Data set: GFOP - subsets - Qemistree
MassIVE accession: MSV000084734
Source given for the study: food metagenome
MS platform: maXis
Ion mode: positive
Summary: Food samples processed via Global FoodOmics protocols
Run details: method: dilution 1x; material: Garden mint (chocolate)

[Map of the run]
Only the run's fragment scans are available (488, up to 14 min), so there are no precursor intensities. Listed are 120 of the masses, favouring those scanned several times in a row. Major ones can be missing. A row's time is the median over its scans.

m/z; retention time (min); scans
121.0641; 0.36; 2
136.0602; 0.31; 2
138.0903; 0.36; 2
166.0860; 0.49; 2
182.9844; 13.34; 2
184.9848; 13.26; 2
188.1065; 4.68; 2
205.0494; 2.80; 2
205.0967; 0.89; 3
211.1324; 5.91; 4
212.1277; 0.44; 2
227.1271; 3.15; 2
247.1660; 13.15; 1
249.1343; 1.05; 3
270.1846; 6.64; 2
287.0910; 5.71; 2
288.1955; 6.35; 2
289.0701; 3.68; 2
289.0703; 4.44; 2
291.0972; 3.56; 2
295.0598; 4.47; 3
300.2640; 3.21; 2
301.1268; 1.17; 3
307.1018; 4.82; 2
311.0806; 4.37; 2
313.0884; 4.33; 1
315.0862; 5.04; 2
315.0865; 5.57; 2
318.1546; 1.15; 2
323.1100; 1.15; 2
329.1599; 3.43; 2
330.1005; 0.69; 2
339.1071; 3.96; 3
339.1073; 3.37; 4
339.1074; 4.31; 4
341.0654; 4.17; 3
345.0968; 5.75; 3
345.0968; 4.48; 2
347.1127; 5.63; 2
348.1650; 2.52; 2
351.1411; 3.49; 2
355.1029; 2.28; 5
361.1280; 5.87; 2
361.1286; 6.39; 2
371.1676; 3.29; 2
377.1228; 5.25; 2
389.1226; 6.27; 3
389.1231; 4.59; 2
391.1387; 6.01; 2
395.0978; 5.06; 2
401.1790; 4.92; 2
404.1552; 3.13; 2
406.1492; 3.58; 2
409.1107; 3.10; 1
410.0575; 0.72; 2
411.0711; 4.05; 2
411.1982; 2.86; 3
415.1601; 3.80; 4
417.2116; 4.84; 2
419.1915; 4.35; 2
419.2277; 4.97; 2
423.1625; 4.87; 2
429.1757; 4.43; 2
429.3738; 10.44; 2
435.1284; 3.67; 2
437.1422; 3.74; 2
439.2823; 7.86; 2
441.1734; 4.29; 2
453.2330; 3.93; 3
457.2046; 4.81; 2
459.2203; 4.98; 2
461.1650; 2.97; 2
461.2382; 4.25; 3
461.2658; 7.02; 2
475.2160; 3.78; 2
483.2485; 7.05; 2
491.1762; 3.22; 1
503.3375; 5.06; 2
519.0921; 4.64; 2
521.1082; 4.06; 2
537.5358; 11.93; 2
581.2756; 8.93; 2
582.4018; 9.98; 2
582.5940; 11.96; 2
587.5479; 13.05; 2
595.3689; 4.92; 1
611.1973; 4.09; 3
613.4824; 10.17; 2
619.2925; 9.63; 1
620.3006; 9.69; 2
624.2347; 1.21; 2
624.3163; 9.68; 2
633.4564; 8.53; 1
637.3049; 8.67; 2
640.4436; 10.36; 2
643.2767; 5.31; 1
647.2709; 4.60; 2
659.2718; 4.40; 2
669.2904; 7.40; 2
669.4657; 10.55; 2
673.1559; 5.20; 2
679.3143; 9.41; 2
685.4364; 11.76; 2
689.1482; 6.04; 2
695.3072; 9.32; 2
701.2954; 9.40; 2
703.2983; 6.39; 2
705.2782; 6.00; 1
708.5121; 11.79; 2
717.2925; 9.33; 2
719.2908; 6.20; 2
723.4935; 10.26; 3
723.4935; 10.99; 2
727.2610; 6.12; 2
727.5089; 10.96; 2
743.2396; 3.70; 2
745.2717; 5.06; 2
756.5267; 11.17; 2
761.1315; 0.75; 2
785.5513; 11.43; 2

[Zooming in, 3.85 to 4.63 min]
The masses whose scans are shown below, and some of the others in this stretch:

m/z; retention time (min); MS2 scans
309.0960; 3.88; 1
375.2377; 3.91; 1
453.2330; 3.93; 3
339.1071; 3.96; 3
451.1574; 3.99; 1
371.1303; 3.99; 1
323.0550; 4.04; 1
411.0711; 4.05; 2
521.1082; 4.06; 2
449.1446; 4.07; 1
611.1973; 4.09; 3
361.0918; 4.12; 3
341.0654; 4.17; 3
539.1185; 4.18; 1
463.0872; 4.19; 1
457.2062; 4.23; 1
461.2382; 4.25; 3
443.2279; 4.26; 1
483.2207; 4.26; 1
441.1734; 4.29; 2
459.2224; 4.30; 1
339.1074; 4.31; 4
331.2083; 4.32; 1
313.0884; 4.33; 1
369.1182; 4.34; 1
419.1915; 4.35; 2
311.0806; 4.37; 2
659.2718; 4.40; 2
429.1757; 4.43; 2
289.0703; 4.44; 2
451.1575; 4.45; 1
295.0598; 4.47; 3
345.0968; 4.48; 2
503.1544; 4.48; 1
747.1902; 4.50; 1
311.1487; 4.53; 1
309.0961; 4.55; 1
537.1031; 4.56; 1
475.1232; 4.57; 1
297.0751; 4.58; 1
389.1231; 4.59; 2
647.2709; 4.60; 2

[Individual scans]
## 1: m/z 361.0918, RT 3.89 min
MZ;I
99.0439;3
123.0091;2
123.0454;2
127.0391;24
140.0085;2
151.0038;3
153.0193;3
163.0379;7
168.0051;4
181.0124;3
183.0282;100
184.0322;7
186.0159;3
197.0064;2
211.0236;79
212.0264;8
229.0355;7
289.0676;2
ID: C18H17O8+; most likely C18H16O8 as [M+H]+. No structure assigned.
Annotated peaks: 211.0236 C9H7O6+ | 183.0282 C8H7O5+ | 163.0379 C9H7O3+ | 127.0391 C6H7O3+

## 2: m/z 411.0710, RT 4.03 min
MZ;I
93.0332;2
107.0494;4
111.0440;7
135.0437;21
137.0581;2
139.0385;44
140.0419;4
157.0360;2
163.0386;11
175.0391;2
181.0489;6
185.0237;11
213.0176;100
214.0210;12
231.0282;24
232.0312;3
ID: Tentative composition C21H15O9+.
Annotated peaks: 231.0282 C12H7O5+ | 181.0489 C9H9O4+ | 163.0386 C9H7O3+ | 139.0385 C7H7O3+ | 135.0437 C8H7O2+ | 111.0440 C6H7O2+

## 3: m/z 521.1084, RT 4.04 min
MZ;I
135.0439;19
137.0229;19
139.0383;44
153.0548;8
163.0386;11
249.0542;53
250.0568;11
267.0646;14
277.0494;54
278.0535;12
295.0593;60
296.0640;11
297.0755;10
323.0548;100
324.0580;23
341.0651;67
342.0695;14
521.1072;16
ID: C27H21O11+; most likely C27H20O11 as [M+H]+. No structure assigned.
Annotated peaks: 521.1072 C27H21O11+ precursor | 341.0651 C18H13O7+ | 323.0548 C18H11O6+ | 297.0755 C17H13O5+ | 295.0593 C17H11O5+ | 277.0494 C17H9O4+ | 267.0646 C16H11O4+ | 249.0542 C16H9O3+ | 163.0386 C9H7O3+ | 153.0548 C8H9O3+ | 139.0383 C7H7O3+ | 137.0229 C7H5O3+ | 135.0439 C8H7O2+
Structure candidates for C27H22O12 [M+H-H2O]+, most likely first: Lithospermic acid, O=C(C=Cc1ccc(O)c2c1C(C(=O)O)C(c1ccc(O)c(O)c1)O2)OC(Cc1ccc(O)c(O)c1)C(=O)O, p=0.09 | O=C(O)C=Cc1ccc(O)c2c1C(C(=O)OC(Cc1ccc(O)c(O)c1)C(=O)O)C(c1ccc(O)c(O)c1)O2, p=0.08 | other, p=0.83

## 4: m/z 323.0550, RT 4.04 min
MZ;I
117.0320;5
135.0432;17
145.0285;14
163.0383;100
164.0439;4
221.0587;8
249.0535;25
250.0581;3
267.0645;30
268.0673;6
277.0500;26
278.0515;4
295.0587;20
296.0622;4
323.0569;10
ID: C18H11O6+; most likely C18H10O6 as [M+H]+. No structure assigned.

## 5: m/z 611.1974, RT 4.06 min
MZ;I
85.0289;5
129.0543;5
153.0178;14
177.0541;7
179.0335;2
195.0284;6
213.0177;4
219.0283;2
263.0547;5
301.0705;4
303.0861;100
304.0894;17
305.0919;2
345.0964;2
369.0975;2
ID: [M+H]+ of C28H34O15; a weak lead is Hesperidin, COc1ccc(C2CC(=O)c3c(O)cc(OC4OC(COC5OC(C)C(O)C(O)C5O)C(O)C(O)C4O)cc3O2)cc1O or something close to it. Class: Flavonoids.
Annotated peaks: 303.0861 C16H15O6+ | 263.0547 C13H11O6+ | 195.0284 C9H7O5+ | 177.0541 C10H9O3+ | 153.0178 C7H5O4+ | 129.0543 C6H9O3+ | 85.0289 C4H5O2+

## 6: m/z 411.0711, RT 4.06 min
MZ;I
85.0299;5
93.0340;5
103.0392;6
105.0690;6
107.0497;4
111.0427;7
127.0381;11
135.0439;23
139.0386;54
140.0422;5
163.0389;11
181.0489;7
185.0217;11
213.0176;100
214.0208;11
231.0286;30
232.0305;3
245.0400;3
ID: Tentative composition C21H15O9+.
Annotated peaks: 231.0286 C12H7O5+ | 181.0489 C9H9O4+ | 163.0389 C9H7O3+ | 139.0386 C7H7O3+ | 135.0439 C8H7O2+ | 127.0381 C6H7O3+ | 111.0427 C6H7O2+ | 107.0497 C7H7O+ | 93.0340 C6H5O+

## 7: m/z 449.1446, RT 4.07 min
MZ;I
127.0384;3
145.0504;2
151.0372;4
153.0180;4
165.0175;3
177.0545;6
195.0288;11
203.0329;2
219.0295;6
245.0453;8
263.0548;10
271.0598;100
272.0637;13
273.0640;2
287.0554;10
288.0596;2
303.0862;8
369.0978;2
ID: C22H25O10+; most likely C22H24O10 as [M+H]+. No structure assigned. Class: Flavonoids. A better scan would help confirm this.
Annotated peaks: 303.0862 C16H15O6+ | 287.0554 C15H11O6+ | 271.0598 C15H11O5+ | 263.0548 C13H11O6+ | 245.0453 C13H9O5+ | 219.0295 C11H7O5+ | 195.0288 C9H7O5+ | 177.0545 C10H9O3+ | 153.0180 C7H5O4+

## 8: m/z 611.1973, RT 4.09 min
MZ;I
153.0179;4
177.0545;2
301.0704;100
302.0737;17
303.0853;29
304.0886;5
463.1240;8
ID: [M+H]+ of C28H34O15; probably Hesperidin, COc1ccc(C2CC(=O)c3c(O)cc(OC4OC(COC5OC(C)C(O)C(O)C5O)C(O)C(O)C4O)cc3O2)cc1O or a near isomer. Class: Flavonoids.
Annotated peaks: 463.1240 C22H23O11+ | 303.0853 C16H15O6+ | 301.0704 C16H13O6+
Structure candidates for C28H34O15 [M+H]+, most likely first: Hesperidin, COc1ccc(C2CC(=O)c3c(O)cc(OC4OC(COC5OC(C)C(O)C(O)C5O)C(O)C(O)C4O)cc3O2)cc1O, p=0.39 | Neohesperidin, COc1ccc(C2CC(=O)c3c(O)cc(OC4OC(CO)C(O)C(O)C4OC4OC(C)C(O)C(O)C4O)cc3O2)cc1O, p=0.11 | other, p=0.50

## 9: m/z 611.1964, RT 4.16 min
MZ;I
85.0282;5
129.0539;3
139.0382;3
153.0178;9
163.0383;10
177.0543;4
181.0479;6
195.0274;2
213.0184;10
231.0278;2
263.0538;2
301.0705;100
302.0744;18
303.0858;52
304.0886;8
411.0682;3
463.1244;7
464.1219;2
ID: [M+H]+ of C28H34O15; probably Hesperidin, COc1ccc(C2CC(=O)c3c(O)cc(OC4OC(COC5OC(C)C(O)C(O)C5O)C(O)C(O)C4O)cc3O2)cc1O or a near isomer. Class: Flavonoids.
Annotated peaks: 463.1244 C22H23O11+ | 303.0858 C16H15O6+ | 301.0705 C16H13O6+ | 181.0479 C9H9O4+ | 177.0543 C10H9O3+ | 163.0383 C9H7O3+ | 153.0178 C7H5O4+ | 85.0282 C4H5O2+
Structure candidates for C28H34O15 [M+H]+, most likely first: Hesperidin, COc1ccc(C2CC(=O)c3c(O)cc(OC4OC(COC5OC(C)C(O)C(O)C5O)C(O)C(O)C4O)cc3O2)cc1O, p=0.38 | Neohesperidin, COc1ccc(C2CC(=O)c3c(O)cc(OC4OC(CO)C(O)C(O)C4OC4OC(C)C(O)C(O)C4O)cc3O2)cc1O, p=0.11 | other, p=0.51

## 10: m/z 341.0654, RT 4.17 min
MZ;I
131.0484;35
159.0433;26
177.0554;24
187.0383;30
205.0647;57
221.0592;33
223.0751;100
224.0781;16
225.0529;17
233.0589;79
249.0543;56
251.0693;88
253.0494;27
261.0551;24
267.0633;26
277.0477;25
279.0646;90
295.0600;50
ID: Composition C18H13O7+; not identified further.
Annotated peaks: 295.0600 C17H11O5+ | 279.0646 C17H11O4+ | 277.0477 C17H9O4+ | 267.0633 C16H11O4+ | 261.0551 C17H9O3+ | 253.0494 C15H9O4+ | 251.0693 C16H11O3+ | 249.0543 C16H9O3+ | 233.0589 C16H9O2+ | 225.0529 C14H9O3+ | 223.0751 C15H11O2+ | 221.0592 C15H9O2+ | 205.0647 C15H9O+ | 187.0383 C11H7O3+ | 177.0554 C10H9O3+ | 159.0433 C10H7O2+ | 131.0484 C9H7O+

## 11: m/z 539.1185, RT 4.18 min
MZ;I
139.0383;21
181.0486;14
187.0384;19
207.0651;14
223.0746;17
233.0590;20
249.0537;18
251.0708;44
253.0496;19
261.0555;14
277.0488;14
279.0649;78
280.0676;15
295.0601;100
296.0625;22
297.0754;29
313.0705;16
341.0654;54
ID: [M+H]+ of C27H22O12: Lithospermic acid, O=C(C=Cc1ccc(O)c2c1C(C(=O)O)C(c1ccc(O)c(O)c1)O2)OC(Cc1ccc(O)c(O)c1)C(=O)O, or an isomer much like it.
Annotated peaks: 341.0654 C18H13O7+ | 313.0705 C17H13O6+ | 297.0754 C17H13O5+ | 295.0601 C17H11O5+ | 279.0649 C17H11O4+ | 277.0488 C17H9O4+ | 261.0555 C17H9O3+ | 253.0496 C15H9O4+ | 251.0708 C16H11O3+ | 249.0537 C16H9O3+ | 233.0590 C16H9O2+ | 223.0746 C15H11O2+ | 207.0651 C11H11O4+ | 187.0384 C11H7O3+ | 181.0486 C9H9O4+ | 139.0383 C7H7O3+
Structure candidates for C27H22O12 [M+H]+, most likely first: Lithospermic acid, O=C(C=Cc1ccc(O)c2c1C(C(=O)O)C(c1ccc(O)c(O)c1)O2)OC(Cc1ccc(O)c(O)c1)C(=O)O, p=0.19 | O=C(O)C=Cc1ccc(O)c2c1C(C(=O)OC(Cc1ccc(O)c(O)c1)C(=O)O)C(c1ccc(O)c(O)c1)O2, p=0.11 | O=C(O)C=Cc1ccc(O)c(O)c1C(=Cc1ccc(O)c(O)c1)C(=O)OC(Cc1ccc(O)c(O)c1)C(=O)O, p=0.03 | other, p=0.67

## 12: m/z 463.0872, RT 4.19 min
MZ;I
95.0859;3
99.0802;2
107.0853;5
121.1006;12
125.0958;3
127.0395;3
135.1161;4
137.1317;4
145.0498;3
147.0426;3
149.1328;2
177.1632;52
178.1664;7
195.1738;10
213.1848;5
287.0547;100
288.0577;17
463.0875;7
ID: [M+H]+ of C21H18O12; probably Luteolin 7-glucuronide, O=C(O)C1OC(Oc2cc(O)c3c(=O)cc(-c4ccc(O)c(O)c4)oc3c2)C(O)C(O)C1O or a near isomer. Class: Flavonoids.
Annotated peaks: 463.0875 C21H19O12+ precursor | 287.0547 C15H11O6+ | 121.1006 C9H13+ | 107.0853 C8H11+

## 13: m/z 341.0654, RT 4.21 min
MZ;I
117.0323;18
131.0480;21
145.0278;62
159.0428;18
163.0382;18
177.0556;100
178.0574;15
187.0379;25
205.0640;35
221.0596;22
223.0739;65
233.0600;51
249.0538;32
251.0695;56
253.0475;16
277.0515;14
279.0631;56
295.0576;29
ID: Composition C18H13O7+; not identified further.
Annotated peaks: 295.0576 C17H11O5+ | 279.0631 C17H11O4+ | 253.0475 C15H9O4+ | 251.0695 C16H11O3+ | 249.0538 C16H9O3+ | 233.0600 C16H9O2+ | 223.0739 C15H11O2+ | 221.0596 C15H9O2+ | 205.0640 C15H9O+ | 187.0379 C11H7O3+ | 163.0382 C9H7O3+ | 159.0428 C10H7O2+ | 145.0278 C9H5O2+ | 131.0480 C9H7O+ | 117.0323 C8H5O+

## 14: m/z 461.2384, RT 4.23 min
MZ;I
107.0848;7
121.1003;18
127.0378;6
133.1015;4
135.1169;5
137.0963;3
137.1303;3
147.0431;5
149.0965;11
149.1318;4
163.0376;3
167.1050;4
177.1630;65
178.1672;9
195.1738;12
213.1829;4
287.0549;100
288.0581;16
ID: C22H37O10+; most likely C22H36O10 as [M+H]+. No structure assigned. Much of the strong signal is not assigned to this ion.

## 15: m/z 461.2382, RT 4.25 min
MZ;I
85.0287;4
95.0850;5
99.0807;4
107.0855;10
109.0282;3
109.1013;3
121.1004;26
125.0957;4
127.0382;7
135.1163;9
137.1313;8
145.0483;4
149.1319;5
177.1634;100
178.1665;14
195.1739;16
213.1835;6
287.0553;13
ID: C22H37O10+; most likely C22H36O10 as [M+H]+. No structure assigned.
Annotated peaks: 213.1835 C13H25O2+ | 195.1739 C13H23O+ | 177.1634 C13H21+ | 149.1319 C11H17+ | 137.1313 C10H17+ | 135.1163 C10H15+ | 127.0382 C6H7O3+ | 125.0957 C8H13O+ | 121.1004 C9H13+ | 107.0855 C8H11+ | 95.0850 C7H11+ | 85.0287 C4H5O2+

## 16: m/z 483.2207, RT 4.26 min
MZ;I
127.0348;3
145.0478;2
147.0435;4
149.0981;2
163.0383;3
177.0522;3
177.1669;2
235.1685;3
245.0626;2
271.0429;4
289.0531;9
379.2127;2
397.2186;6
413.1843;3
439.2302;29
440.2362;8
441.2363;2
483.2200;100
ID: Elutes with scan 14, and together they fit one molecule, C22H36O10, as [M+H]+ there and [M+Na]+ here. That would make the ion C22H36NaO10+.
Annotated peaks: 483.2200 C22H36NaO10+ precursor | 439.2302 C21H36NaO8+ | 397.2186 C19H34NaO7+ | 379.2127 C21H31O6+ | 245.0626 C8H14NaO7+ | 235.1685 C15H23O2+ | 177.0522 C8H10NaO3+ | 163.0383 C9H7O3+ | 147.0435 C9H7O2+ | 145.0478 C4H10NaO4+

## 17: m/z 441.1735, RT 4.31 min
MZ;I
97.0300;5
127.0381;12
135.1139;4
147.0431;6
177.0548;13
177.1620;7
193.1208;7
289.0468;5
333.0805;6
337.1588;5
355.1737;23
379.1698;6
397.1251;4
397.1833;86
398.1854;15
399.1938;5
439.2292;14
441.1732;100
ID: C19H30NaO10+; most likely C19H30O10 as [M+Na]+. No structure assigned.
Annotated peaks: 441.1732 C19H30NaO10+ precursor | 397.1833 C18H30NaO8+ | 379.1698 C18H28NaO7+ | 337.1588 C16H26NaO6+ | 177.0548 C10H9O3+ | 147.0431 C9H7O2+ | 127.0381 C6H7O3+

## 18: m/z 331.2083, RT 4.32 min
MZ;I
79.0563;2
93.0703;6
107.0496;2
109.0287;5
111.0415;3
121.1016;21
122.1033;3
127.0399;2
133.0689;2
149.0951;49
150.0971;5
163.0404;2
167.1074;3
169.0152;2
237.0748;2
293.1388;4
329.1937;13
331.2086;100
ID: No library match. No confident formula. Small ions: 121.1016 C9H13+, 109.0287 C6H5O2+, 93.0703 C7H9+.

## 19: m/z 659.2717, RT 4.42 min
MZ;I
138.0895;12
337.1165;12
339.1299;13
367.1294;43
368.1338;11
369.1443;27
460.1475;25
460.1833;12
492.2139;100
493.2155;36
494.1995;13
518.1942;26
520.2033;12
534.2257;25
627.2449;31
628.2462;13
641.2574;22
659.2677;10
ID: C35H39N4O9+; most likely C35H38N4O9 as [M+H]+. No structure assigned. Class: Tetrapyrroles and derivatives.
Annotated peaks: 659.2677 C35H39N4O9+ precursor | 641.2574 C35H37N4O8+ | 627.2449 C34H35N4O8+ | 520.2033 C28H30N3O7+ | 460.1833 C26H26N3O5+ | 460.1475 C25H22N3O6+ | 369.1443 C20H21N2O5+ | 339.1299 C14H19N4O6+ | 337.1165 C19H17N2O4+ | 138.0895 C6H10N4+•

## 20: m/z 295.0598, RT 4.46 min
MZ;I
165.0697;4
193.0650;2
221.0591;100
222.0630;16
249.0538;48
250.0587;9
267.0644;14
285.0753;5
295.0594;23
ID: Composition C17H11O5+; not identified further.
Annotated peaks: 295.0594 C17H11O5+ precursor | 267.0644 C16H11O4+ | 249.0538 C16H9O3+ | 221.0591 C15H9O2+

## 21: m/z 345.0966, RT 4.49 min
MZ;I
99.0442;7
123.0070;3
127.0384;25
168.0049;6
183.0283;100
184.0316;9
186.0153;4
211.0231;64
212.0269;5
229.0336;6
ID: C18H17O7+; most likely C18H16O7 as [M+H]+. No structure assigned.
Annotated peaks: 229.0336 C9H9O7+ | 211.0231 C9H7O6+ | 183.0283 C8H7O5+ | 127.0384 C6H7O3+ | 99.0442 C5H7O2+

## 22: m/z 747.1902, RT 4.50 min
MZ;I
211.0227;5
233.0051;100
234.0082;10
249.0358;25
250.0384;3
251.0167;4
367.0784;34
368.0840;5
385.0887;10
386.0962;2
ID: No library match. Formula candidates: C30H39N2O18S+, score 0.23.

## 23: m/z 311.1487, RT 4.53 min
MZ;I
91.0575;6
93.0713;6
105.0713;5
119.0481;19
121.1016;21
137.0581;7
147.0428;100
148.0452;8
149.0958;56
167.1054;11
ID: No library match. Formula candidates: C16H23O6+, score 0.82. If right, neutral C16H22O6, [M+H]+. Assuming C16H23O6+: assigned ions: 167.1054 C10H15O2+, 149.0958 C10H13O+, 147.0428 C9H7O2+, 137.0581 C8H9O2+, 121.1016 C9H13+, 119.0481 C8H7O+. Precursor loses C6H10O5 to 149.0958.

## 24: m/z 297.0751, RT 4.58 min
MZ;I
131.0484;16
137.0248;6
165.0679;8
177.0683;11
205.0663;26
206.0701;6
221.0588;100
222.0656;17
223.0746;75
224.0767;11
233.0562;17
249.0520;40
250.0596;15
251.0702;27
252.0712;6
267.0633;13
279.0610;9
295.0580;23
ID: Composition C17H13O5+; not identified further.
Annotated peaks: 267.0633 C16H11O4+ | 251.0702 C16H11O3+ | 249.0520 C16H9O3+ | 223.0746 C15H11O2+ | 222.0656 C15H10O2+• | 221.0588 C15H9O2+ | 177.0683 C14H9+ | 131.0484 C9H7O+

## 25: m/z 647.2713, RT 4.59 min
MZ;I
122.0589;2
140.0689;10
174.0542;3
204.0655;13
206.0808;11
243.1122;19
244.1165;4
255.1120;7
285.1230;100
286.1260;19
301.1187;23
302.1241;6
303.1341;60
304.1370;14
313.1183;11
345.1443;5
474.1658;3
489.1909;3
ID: Tentative composition C34H39N4O9+. A better scan would help confirm this.
Annotated peaks: 345.1443 C18H21N2O5+ | 313.1183 C17H17N2O4+ | 303.1341 C16H19N2O4+ | 301.1187 C16H17N2O4+ | 285.1230 C16H17N2O3+ | 255.1120 C15H15N2O2+ | 243.1122 C14H15N2O2+ | 206.0808 C11H12NO3+ | 204.0655 C11H10NO3+

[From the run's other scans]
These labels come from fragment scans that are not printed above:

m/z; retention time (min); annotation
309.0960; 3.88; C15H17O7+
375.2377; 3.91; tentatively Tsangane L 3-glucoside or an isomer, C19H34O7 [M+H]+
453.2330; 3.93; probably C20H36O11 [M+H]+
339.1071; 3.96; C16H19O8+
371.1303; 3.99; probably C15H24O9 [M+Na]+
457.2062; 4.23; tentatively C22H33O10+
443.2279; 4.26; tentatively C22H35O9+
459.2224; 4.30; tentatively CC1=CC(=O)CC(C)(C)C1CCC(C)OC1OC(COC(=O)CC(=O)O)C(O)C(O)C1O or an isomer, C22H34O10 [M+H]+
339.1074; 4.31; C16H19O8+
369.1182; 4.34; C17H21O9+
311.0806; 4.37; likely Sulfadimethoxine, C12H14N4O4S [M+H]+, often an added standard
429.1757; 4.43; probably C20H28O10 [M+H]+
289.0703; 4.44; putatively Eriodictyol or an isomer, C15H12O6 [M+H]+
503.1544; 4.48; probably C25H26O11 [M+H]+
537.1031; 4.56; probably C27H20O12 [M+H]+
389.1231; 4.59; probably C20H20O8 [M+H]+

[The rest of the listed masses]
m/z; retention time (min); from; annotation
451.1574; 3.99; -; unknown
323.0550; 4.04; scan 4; probably C18H10O6 [M+H]+
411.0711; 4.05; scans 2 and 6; tentatively C21H15O9+
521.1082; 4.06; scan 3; probably C27H20O11 [M+H]+
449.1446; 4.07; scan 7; probably C22H24O10 [M+H]+
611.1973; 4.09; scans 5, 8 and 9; likely Hesperidin or an isomer, C28H34O15 [M+H]+
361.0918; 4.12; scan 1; probably C18H16O8 [M+H]+
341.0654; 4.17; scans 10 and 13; C18H13O7+
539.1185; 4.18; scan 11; Lithospermic acid or an isomer, C27H22O12 [M+H]+
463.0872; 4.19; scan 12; likely Luteolin 7-glucuronide or an isomer, C21H18O12 [M+H]+
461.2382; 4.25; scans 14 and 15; probably C22H36O10 [M+H]+ (the spectrum may be mixed)
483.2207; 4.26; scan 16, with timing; probably [M+Na]+ of the molecule that gives 461.2382 (C22H36O10)
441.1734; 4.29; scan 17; probably C19H30O10 [M+Na]+
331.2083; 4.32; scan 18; unknown
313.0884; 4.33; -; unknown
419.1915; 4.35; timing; probably [M+H]+ of the molecule that gives 441.1734 (C19H30O10)
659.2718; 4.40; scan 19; probably C35H38N4O9 [M+H]+
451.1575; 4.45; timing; probably [M+Na]+ of the molecule that gives 429.1757 (C20H28O10)
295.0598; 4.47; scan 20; C17H11O5+
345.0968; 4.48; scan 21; probably C18H16O7 [M+H]+
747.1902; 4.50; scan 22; unknown
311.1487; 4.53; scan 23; unknown
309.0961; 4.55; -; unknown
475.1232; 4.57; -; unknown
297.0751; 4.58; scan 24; C17H13O5+
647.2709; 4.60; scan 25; tentatively C34H39N4O9+

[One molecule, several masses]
- At 4.25 min, 2 masses probably come from one molecule, C22H36O10: 461.2382 [M+H]+ and 483.2207 [M+Na]+.
- At 4.29 min, 2 masses probably come from one molecule, C19H30O10: 441.1734 [M+Na]+ and 419.1915 [M+H]+.
- At 4.43 min, 2 masses probably come from one molecule, C20H28O10: 429.1757 [M+H]+ and 451.1575 [M+Na]+.